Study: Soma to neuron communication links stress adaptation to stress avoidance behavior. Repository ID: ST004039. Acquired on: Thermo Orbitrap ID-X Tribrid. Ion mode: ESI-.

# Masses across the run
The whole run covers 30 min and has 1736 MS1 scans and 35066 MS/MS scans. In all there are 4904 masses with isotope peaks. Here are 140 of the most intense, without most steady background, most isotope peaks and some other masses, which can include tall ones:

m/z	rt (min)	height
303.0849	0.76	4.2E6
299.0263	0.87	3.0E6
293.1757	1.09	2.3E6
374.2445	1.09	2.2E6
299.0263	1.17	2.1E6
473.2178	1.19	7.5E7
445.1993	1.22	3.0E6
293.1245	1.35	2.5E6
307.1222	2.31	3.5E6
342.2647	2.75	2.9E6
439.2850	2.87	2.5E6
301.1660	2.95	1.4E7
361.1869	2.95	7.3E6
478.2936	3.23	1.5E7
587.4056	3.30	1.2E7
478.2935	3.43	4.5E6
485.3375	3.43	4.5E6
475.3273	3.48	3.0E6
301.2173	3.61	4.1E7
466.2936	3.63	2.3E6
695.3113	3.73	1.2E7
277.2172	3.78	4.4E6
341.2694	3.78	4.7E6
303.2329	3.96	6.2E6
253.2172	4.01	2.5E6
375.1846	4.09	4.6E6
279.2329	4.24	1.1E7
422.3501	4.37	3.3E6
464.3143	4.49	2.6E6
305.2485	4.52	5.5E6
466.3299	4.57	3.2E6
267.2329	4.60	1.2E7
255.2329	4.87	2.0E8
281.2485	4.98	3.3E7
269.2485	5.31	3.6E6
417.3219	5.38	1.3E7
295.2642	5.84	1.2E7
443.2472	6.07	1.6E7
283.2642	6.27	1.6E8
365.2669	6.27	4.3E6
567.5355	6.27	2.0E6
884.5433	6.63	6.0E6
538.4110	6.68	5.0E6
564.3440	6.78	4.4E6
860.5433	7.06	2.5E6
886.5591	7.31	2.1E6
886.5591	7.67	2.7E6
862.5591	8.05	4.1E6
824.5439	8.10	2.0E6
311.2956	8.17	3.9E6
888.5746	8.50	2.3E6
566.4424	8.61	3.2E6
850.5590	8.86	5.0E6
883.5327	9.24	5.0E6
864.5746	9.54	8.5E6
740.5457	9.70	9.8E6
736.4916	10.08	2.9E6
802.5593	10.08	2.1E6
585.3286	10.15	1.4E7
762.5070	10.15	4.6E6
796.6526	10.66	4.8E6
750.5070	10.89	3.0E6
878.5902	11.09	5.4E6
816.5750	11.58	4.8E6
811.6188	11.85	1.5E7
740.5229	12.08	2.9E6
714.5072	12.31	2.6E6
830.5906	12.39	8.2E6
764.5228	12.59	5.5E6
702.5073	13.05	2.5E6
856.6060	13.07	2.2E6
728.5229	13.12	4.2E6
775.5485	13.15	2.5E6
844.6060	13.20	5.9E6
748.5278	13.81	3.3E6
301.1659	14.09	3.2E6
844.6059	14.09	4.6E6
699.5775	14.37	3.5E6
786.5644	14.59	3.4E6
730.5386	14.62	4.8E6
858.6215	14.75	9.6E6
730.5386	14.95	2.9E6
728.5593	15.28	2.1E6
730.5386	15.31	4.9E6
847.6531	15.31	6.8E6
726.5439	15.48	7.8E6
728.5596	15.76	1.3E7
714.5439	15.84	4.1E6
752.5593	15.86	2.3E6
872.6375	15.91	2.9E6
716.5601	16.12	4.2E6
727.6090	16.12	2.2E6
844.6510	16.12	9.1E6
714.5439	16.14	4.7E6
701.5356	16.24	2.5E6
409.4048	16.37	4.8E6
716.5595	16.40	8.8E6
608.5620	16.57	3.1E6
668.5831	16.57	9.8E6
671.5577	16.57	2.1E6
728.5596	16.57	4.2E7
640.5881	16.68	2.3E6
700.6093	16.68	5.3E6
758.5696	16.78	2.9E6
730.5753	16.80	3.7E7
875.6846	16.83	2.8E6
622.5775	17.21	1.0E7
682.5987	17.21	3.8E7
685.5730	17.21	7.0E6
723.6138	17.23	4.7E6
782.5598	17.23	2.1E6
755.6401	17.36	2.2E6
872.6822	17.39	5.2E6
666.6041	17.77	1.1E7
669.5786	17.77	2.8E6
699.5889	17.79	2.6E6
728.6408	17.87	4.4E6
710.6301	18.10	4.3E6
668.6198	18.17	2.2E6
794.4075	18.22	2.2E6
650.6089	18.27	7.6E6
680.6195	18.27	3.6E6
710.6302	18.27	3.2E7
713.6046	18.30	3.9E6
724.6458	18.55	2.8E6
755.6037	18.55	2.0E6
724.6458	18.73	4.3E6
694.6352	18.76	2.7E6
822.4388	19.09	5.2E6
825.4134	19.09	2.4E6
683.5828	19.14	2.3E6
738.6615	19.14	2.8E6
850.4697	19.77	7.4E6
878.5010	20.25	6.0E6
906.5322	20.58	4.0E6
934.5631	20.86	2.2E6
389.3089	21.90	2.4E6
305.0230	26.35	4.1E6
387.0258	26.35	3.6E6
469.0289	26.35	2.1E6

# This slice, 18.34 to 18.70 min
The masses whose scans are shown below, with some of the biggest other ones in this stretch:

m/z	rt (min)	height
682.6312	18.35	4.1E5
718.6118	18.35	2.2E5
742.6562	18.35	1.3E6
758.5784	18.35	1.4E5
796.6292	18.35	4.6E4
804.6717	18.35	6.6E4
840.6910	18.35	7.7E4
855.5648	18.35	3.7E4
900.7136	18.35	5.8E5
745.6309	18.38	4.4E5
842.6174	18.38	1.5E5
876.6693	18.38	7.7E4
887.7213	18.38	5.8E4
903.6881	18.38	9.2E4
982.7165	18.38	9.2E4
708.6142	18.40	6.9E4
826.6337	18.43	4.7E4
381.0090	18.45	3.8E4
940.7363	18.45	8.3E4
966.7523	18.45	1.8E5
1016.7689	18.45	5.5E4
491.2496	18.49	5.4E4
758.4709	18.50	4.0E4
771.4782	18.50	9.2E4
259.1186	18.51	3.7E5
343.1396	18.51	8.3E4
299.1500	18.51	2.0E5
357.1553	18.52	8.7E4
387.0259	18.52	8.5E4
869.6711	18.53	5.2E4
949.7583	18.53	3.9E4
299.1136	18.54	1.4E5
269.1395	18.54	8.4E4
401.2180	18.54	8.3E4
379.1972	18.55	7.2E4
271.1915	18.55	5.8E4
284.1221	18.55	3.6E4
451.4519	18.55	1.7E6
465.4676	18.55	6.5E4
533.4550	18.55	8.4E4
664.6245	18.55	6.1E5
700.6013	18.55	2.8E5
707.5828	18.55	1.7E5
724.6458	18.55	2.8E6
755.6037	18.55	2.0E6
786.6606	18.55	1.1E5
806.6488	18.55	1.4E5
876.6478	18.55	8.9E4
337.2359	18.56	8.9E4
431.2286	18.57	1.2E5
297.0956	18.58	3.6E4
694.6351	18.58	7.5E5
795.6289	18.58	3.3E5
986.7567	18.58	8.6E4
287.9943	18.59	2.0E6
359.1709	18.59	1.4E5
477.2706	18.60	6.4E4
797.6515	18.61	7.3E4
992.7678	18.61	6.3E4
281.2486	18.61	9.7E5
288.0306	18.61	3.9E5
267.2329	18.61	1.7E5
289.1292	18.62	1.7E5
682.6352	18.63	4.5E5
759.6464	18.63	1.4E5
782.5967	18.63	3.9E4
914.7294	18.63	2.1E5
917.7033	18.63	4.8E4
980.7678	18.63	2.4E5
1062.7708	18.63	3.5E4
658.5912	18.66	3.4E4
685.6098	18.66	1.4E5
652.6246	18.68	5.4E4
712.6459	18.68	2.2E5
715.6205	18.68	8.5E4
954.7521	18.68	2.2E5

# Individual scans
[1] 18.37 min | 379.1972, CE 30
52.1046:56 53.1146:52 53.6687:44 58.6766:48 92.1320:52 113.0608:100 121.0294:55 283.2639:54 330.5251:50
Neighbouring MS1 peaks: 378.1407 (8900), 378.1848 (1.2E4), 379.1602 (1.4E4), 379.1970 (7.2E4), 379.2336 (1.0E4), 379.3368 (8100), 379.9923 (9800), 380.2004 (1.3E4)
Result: Tentative composition C17H31O9-. This ion alone may not settle the call. Some main peaks are unassigned, so the spectrum may be mixed.

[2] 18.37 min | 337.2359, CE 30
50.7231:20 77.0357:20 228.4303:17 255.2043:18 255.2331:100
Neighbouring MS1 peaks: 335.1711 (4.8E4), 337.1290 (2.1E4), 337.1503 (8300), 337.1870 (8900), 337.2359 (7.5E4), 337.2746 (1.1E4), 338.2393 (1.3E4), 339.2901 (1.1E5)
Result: Tentative composition C18H34NaO4-. This ion alone may not settle the call.
Fragment ions: 255.2331 C16H31O2- loss of C2H3NaO2

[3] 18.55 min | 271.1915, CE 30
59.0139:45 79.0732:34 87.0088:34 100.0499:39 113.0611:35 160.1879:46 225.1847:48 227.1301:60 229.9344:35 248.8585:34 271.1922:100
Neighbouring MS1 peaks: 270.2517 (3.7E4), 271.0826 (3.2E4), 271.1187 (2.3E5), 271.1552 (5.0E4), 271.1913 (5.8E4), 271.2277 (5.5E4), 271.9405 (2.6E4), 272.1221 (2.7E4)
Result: Tentative composition C15H27O4-. The spectrum may be mixed.

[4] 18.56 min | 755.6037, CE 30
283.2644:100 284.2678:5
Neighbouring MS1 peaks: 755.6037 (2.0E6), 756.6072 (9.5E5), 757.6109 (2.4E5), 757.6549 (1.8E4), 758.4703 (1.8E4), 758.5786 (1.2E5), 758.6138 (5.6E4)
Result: Tentative composition C44H83O9-. This scan alone may not settle the call.
Fragment ions: 283.2644 C18H35O2-

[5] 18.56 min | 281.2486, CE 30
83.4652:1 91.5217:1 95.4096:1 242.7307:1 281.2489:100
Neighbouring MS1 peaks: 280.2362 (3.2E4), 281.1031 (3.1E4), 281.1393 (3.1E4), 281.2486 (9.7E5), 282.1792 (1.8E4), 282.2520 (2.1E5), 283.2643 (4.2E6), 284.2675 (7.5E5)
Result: Tentative composition C18H33O2-. May be an in-source fragment.

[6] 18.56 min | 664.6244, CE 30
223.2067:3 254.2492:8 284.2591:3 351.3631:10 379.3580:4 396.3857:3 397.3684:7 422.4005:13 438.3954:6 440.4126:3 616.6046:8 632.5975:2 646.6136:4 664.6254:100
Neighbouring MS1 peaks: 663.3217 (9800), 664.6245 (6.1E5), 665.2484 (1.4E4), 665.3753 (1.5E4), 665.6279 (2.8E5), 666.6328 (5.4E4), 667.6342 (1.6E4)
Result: Composition C42H82NO4-; not identified further.
Fragment ions: 223.2067 C15H27O-; 254.2492 C16H32NO-; 284.2591 C17H34NO2-; 351.3631 C24H47O-; 379.3580 C25H47O2-; 396.3857 C25H50NO2-; 397.3684 C25H49O3-; 422.4005 C27H52NO2-; 438.3954 C27H52NO3-; 616.6046 C41H78NO2- loss of CH4O2; 632.5975 C41H78NO3- loss of CH4O; 646.6136 C42H80NO3- loss of H2O; 664.6254 precursor

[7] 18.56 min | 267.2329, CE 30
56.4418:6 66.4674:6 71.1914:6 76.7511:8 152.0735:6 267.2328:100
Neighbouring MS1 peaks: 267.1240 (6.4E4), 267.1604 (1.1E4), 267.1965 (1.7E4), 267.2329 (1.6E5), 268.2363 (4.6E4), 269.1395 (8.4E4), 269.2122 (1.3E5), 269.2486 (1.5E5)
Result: Composition C17H31O2-; not identified further. This scan alone may not settle the call.

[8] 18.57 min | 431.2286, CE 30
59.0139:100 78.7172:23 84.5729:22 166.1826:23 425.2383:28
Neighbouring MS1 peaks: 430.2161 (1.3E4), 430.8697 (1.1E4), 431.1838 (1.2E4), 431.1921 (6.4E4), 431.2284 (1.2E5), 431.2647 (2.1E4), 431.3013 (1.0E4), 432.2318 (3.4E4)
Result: Composition C21H35O9-; not identified further. This scan alone may not settle the call. The spectrum may be mixed.
Fragment ions: 59.0139 C2H3O2-

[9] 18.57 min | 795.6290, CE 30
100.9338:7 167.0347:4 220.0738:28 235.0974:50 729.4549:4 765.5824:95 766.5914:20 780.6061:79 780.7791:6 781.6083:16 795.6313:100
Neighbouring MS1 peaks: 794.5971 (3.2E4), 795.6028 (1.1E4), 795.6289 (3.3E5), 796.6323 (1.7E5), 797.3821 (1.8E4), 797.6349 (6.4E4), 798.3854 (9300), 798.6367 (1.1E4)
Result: C54H83O4-; most likely C54H84O4 as [M-H]-. No structure assigned. Likely class: Prenol lipids.
Structure candidates for C54H84O4 [M-H]-, most likely first: ubiquinol-9, COc1c(O)c(C)c(CC=C(C)CCC=C(C)CCC=C(C)CCC=C(C)CCC=C(C)CCC=C(C)CCC=C(C)CCC=C(C)CCC=C(C)C)c(O)c1OC: 46%; something else: 54%
Fragment ions: 167.0347 C8H7O4-; 220.0738 C12H12O4-•; 235.0974 C13H15O4-; 765.5824 C52H77O4- loss of C2H6; 766.5914 C52H78O4-•; 780.6061 C53H80O4-•; 795.6313 precursor

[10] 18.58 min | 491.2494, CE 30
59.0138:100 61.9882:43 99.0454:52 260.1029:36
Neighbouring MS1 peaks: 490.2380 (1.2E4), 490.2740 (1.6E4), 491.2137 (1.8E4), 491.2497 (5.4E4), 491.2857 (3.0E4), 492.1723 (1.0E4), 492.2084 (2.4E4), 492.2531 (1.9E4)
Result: Tentative composition C23H39O11-. This ion alone may not settle the call.
Fragment ions: 59.0138 C2H3O2-; 99.0454 C5H7O2-

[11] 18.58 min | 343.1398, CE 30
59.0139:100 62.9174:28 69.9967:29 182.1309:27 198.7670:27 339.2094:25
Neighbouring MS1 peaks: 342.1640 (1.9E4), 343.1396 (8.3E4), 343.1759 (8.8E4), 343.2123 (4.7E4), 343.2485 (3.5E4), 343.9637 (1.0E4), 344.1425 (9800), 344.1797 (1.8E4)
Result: Tentative composition C16H23O8-. This scan alone may not settle the call. The spectrum may be mixed.
Fragment ions: 59.0139 C2H3O2-

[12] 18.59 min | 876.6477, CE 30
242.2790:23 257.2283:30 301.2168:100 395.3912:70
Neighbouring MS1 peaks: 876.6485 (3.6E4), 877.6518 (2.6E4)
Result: Probably PE 46:5, C51H92NO8P, as [M-H]-.
Fragment ions: 257.2283 C19H29-; 301.2168 C20H29O2-

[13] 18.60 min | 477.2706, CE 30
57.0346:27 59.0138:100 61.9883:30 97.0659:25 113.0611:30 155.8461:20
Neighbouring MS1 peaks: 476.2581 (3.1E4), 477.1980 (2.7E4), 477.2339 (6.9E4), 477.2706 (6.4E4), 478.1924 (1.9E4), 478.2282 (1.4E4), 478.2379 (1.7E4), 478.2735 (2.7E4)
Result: Tentative composition C23H41O10-. This ion alone may not settle the call. The spectrum may be mixed.
Fragment ions: 57.0346 C3H5O-; 59.0138 C2H3O2-; 97.0659 C6H9O-; 113.0611 C6H9O2-

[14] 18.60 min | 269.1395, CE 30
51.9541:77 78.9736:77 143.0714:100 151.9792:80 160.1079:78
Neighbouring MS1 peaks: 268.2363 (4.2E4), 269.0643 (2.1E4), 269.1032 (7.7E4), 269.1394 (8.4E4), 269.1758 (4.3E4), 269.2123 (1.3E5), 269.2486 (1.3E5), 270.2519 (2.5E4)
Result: Tentative composition C14H21O5-. This scan alone may not settle the call. The spectrum may be mixed.

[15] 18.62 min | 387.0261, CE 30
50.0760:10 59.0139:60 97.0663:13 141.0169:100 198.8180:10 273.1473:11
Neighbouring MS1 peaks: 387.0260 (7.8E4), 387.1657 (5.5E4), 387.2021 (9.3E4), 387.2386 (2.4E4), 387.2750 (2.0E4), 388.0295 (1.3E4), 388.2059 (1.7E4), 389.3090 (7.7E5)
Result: Probably not a sample metabolite as such: salt cluster ion, C10H15O10Na4-. This scan alone may not settle the call. The spectrum may be mixed.

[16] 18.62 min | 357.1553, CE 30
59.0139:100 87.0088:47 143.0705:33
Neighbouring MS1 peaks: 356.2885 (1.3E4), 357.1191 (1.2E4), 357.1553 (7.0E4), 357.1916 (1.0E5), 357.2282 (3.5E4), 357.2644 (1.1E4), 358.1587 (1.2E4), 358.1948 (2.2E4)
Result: Composition C17H25O8-; not identified further.
Fragment ions: 59.0139 C2H3O2-; 87.0088 C3H3O3-; 143.0705 C7H11O3-

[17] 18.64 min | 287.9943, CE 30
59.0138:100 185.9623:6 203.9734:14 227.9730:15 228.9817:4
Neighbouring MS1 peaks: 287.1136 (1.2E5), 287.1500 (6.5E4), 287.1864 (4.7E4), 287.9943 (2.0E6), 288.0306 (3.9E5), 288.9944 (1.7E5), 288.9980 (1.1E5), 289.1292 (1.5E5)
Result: Mass differences fit C2H4O2 to 227.9730. Ranked ion formulas (unconfirmed): C8H8N3O5P2- 0.62; C6H11NO8PS- 0.26. Top candidate: [M-H]- of C8H9N3O5P2. If C8H8N3O5P2-: assigned ions: 227.9730 C6H4N3O3P2-, 203.9734 C4H4N3O3P2-, 59.0138 C2H3O2-.

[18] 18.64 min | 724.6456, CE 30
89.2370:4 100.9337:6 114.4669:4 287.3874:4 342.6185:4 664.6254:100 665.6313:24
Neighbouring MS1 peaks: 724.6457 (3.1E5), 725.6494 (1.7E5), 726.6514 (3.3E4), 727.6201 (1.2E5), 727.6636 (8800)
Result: Tentatively the lipid Cer 42:1;O3 (C42H83NO4, [M+CH3COO]-).
Fragment ions: 664.6254 C42H82NO4- loss of C2H4O2

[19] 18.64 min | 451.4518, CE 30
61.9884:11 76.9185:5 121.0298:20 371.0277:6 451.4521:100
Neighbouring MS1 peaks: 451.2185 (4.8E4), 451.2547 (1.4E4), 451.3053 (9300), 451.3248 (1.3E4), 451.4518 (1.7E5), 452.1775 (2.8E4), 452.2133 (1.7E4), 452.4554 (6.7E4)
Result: Tentative composition C30H59O2-.

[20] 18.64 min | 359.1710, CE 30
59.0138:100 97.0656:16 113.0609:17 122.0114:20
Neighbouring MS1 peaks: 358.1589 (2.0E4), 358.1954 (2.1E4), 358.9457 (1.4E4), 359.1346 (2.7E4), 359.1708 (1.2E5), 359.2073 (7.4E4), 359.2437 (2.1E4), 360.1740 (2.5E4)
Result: Tentative composition C17H27O8-. The spectrum may be mixed.
Fragment ions: 59.0138 C2H3O2-; 97.0656 C6H9O-; 113.0609 C6H9O2-

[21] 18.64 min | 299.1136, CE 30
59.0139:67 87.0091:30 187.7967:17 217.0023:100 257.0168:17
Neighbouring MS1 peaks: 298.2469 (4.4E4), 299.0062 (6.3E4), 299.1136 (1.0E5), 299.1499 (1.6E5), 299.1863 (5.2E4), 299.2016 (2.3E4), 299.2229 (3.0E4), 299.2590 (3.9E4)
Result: Tentative composition C14H19O7-. This scan alone may not settle the call. The spectrum may be mixed.

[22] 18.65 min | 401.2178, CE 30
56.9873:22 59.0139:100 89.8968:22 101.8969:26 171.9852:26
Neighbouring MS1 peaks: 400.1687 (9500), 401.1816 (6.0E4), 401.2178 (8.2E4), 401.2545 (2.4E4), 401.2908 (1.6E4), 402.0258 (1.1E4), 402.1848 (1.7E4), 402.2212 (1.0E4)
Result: Tentative composition C20H33O8-. The spectrum may be mixed.
Fragment ions: 59.0139 C2H3O2-

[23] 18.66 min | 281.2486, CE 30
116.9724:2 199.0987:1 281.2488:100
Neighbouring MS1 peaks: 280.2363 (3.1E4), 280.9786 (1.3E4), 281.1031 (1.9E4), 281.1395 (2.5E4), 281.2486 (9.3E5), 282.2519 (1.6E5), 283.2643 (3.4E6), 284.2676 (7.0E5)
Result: Composition C18H33O2-; not identified further. May be an in-source fragment.

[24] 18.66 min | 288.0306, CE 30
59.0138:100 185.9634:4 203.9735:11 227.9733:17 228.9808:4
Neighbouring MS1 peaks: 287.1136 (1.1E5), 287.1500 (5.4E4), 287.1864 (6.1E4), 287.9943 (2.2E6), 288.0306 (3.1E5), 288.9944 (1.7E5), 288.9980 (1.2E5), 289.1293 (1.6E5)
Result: Ranked ion formulas (unconfirmed): C7H15NO7PS- 0.21. The spectrum may be mixed.

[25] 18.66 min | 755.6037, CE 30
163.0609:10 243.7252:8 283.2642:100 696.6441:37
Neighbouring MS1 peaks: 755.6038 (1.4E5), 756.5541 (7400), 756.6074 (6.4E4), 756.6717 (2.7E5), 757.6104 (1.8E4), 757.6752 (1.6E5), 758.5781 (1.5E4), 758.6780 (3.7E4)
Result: Tentative composition C44H83O9-. This scan alone may not settle the call.
Fragment ions: 163.0609 C6H11O5-; 283.2642 C18H35O2-

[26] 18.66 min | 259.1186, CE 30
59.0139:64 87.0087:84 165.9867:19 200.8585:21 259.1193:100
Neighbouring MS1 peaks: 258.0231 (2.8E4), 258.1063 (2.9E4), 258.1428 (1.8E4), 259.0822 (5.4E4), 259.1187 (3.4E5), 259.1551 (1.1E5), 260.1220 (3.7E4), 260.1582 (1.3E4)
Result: Composition C12H19O6-; not identified further.
Structure candidates for C12H20O6 [M-H]-, most likely first: CC(=O)OCCCC(O)CC1CC(O)CC(=O)O1: 18%; 8-[(2S,4S)-2,4-dihydroxy-3-oxooxolan-2-yl]octanoic acid, O=C(O)CCCCCCCC1(O)OCC(O)C1=O: 12%; 2-heptyl-1,3-dioxolane-4,5-dicarboxylic acid, CCCCCCCC1OC(C(=O)O)C(C(=O)O)O1: 5%; something else: 65%
Fragment ions: 59.0139 C2H3O2-; 87.0087 C3H3O3-; 259.1193 precursor

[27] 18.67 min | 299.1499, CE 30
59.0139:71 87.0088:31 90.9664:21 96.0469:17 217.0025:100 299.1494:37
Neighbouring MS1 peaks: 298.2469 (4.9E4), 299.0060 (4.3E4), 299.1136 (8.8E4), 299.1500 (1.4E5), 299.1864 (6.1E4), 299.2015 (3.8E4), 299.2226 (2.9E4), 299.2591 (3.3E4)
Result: Composition C15H23O6-; not identified further. This ion alone may not settle the call. The spectrum may be mixed.

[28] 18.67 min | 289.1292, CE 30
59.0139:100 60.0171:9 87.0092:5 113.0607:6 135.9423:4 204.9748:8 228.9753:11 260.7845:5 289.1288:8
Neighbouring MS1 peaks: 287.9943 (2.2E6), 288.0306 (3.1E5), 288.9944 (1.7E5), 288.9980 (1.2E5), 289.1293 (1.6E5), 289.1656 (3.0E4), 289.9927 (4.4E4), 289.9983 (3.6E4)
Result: Tentative composition C13H21O7-. This scan alone may not settle the call. The spectrum may be mixed.
Fragment ions: 59.0139 C2H3O2-; 87.0092 C3H3O3-; 113.0607 C6H9O2-; 289.1288 precursor

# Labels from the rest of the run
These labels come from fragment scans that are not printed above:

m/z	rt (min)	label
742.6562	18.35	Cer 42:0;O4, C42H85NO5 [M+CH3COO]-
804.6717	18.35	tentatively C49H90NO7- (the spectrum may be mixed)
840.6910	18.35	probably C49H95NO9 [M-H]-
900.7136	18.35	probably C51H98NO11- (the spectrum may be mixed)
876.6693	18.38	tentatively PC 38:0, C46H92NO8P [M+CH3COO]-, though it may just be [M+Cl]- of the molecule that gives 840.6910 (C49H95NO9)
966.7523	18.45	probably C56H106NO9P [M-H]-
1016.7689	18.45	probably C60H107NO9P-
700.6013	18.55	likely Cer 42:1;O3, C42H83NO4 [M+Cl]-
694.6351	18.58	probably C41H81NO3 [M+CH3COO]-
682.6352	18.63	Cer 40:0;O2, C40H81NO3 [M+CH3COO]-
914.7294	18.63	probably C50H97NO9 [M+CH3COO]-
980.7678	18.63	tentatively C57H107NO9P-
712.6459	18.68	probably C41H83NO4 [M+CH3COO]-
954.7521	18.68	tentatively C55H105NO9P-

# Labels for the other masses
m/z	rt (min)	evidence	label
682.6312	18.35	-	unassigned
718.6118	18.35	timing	probably [M+Cl]- of the molecule that gives 742.6562 (Cer 42:0;O4)
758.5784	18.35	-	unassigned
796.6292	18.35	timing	probably [M+CF3COO]- of the molecule that gives 742.6562 (Cer 42:0;O4)
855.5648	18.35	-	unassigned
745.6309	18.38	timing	probably [M+NO3]- of the molecule that gives 742.6562 (Cer 42:0;O4)
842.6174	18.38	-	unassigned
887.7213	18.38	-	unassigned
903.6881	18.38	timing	probably [M+NO3]- of the molecule that gives 840.6910 (C49H95NO9)
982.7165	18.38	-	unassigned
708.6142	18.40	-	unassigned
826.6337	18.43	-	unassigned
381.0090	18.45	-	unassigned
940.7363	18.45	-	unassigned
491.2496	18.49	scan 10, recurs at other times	tentatively C23H39O11- (perhaps background, or a peak's tail)
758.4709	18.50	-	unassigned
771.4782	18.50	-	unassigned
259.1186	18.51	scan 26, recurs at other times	C12H19O6- (perhaps background, or a peak's tail)
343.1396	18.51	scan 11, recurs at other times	tentatively C16H23O8- (the spectrum may be mixed) (perhaps background, or a peak's tail)
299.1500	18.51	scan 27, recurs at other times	probably C15H23O6- (the spectrum may be mixed) (perhaps background, or a peak's tail)
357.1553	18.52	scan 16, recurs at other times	C17H25O8- (perhaps background, or a peak's tail)
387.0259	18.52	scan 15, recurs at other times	probably a salt cluster ion (perhaps background, or a peak's tail)
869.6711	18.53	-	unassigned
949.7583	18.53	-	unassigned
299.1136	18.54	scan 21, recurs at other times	tentatively C14H19O7- (the spectrum may be mixed) (perhaps background, or a peak's tail)
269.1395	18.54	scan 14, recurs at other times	tentatively C14H21O5- (the spectrum may be mixed) (perhaps background, or a peak's tail)
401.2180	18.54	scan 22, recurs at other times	tentatively C20H33O8- (the spectrum may be mixed) (perhaps background, or a peak's tail)
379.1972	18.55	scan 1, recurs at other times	tentatively C17H31O9- (the spectrum may be mixed) (perhaps background, or a peak's tail)
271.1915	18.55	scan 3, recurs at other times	tentatively C15H27O4- (the spectrum may be mixed) (perhaps background, or a peak's tail)
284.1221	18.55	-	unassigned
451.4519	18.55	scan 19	tentatively C30H59O2-
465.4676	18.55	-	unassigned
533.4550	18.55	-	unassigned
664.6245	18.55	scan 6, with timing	probably [M-H]- of the molecule that gives 700.6013 (likely Cer 42:1;O3)
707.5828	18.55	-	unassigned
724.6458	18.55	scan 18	tentatively Cer 42:1;O3, C42H83NO4 [M+CH3COO]-
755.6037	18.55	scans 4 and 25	tentatively C44H83O9-
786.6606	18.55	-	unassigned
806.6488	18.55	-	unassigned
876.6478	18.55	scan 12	likely PE 46:5, C51H92NO8P [M-H]-
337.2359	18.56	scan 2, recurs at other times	tentatively C18H34NaO4- (perhaps background, or a peak's tail)
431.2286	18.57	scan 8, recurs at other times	probably C21H35O9- (the spectrum may be mixed) (perhaps background, or a peak's tail)
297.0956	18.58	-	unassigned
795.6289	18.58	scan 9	probably C54H84O4 [M-H]-
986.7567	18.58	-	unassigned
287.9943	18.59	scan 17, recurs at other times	unassigned (perhaps background, or a peak's tail)
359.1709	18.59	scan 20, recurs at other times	tentatively C17H27O8- (the spectrum may be mixed) (perhaps background, or a peak's tail)
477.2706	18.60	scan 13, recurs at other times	tentatively C23H41O10- (the spectrum may be mixed) (perhaps background, or a peak's tail)
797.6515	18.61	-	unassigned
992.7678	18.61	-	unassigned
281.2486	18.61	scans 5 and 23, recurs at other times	tentatively C18H33O2- (perhaps background, or a peak's tail)
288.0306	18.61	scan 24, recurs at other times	unassigned (perhaps background, or a peak's tail)
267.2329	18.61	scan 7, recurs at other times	probably C17H31O2- (perhaps background, or a peak's tail)
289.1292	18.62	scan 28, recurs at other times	tentatively C13H21O7- (the spectrum may be mixed) (perhaps background, or a peak's tail)
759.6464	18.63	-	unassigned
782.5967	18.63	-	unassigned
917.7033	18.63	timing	probably [M+NO3]- of the molecule that gives 914.7294 (C50H97NO9)
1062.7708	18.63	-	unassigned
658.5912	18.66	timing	probably [M+Cl]- of the molecule that gives 682.6352 (Cer 40:0;O2)
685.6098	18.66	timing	probably [M+NO3]- of the molecule that gives 682.6352 (Cer 40:0;O2)
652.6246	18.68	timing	probably [M-H]- of the molecule that gives 712.6459 (C41H83NO4)
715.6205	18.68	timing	probably [M+NO3]- of the molecule that gives 712.6459 (C41H83NO4)

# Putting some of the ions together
- At 18.35 min, 4 masses probably come from one molecule, Cer 42:0;O4 (C42H85NO5): 742.6562 [M+CH3COO]-, 718.6118 [M+Cl]-, 745.6309 [M+NO3]- and 796.6292 [M+CF3COO]-.
- At 18.35 min, 2 masses probably come from one molecule, C49H95NO9: 840.6910 [M-H]- and 903.6881 [M+NO3]-.
- At 18.55 min, 2 masses probably come from one molecule, likely Cer 42:1;O3 (C42H83NO4): 700.6013 [M+Cl]- and 664.6245 [M-H]-.
- At 18.63 min, 3 masses probably come from one molecule, Cer 40:0;O2 (C40H81NO3): 682.6352 [M+CH3COO]-, 658.5912 [M+Cl]- and 685.6098 [M+NO3]-.
- At 18.63 min, 2 masses probably come from one molecule, C50H97NO9: 914.7294 [M+CH3COO]- and 917.7033 [M+NO3]-.
- At 18.68 min, 3 masses probably come from one molecule, C41H83NO4: 712.6459 [M+CH3COO]-, 652.6246 [M-H]- and 715.6205 [M+NO3]-.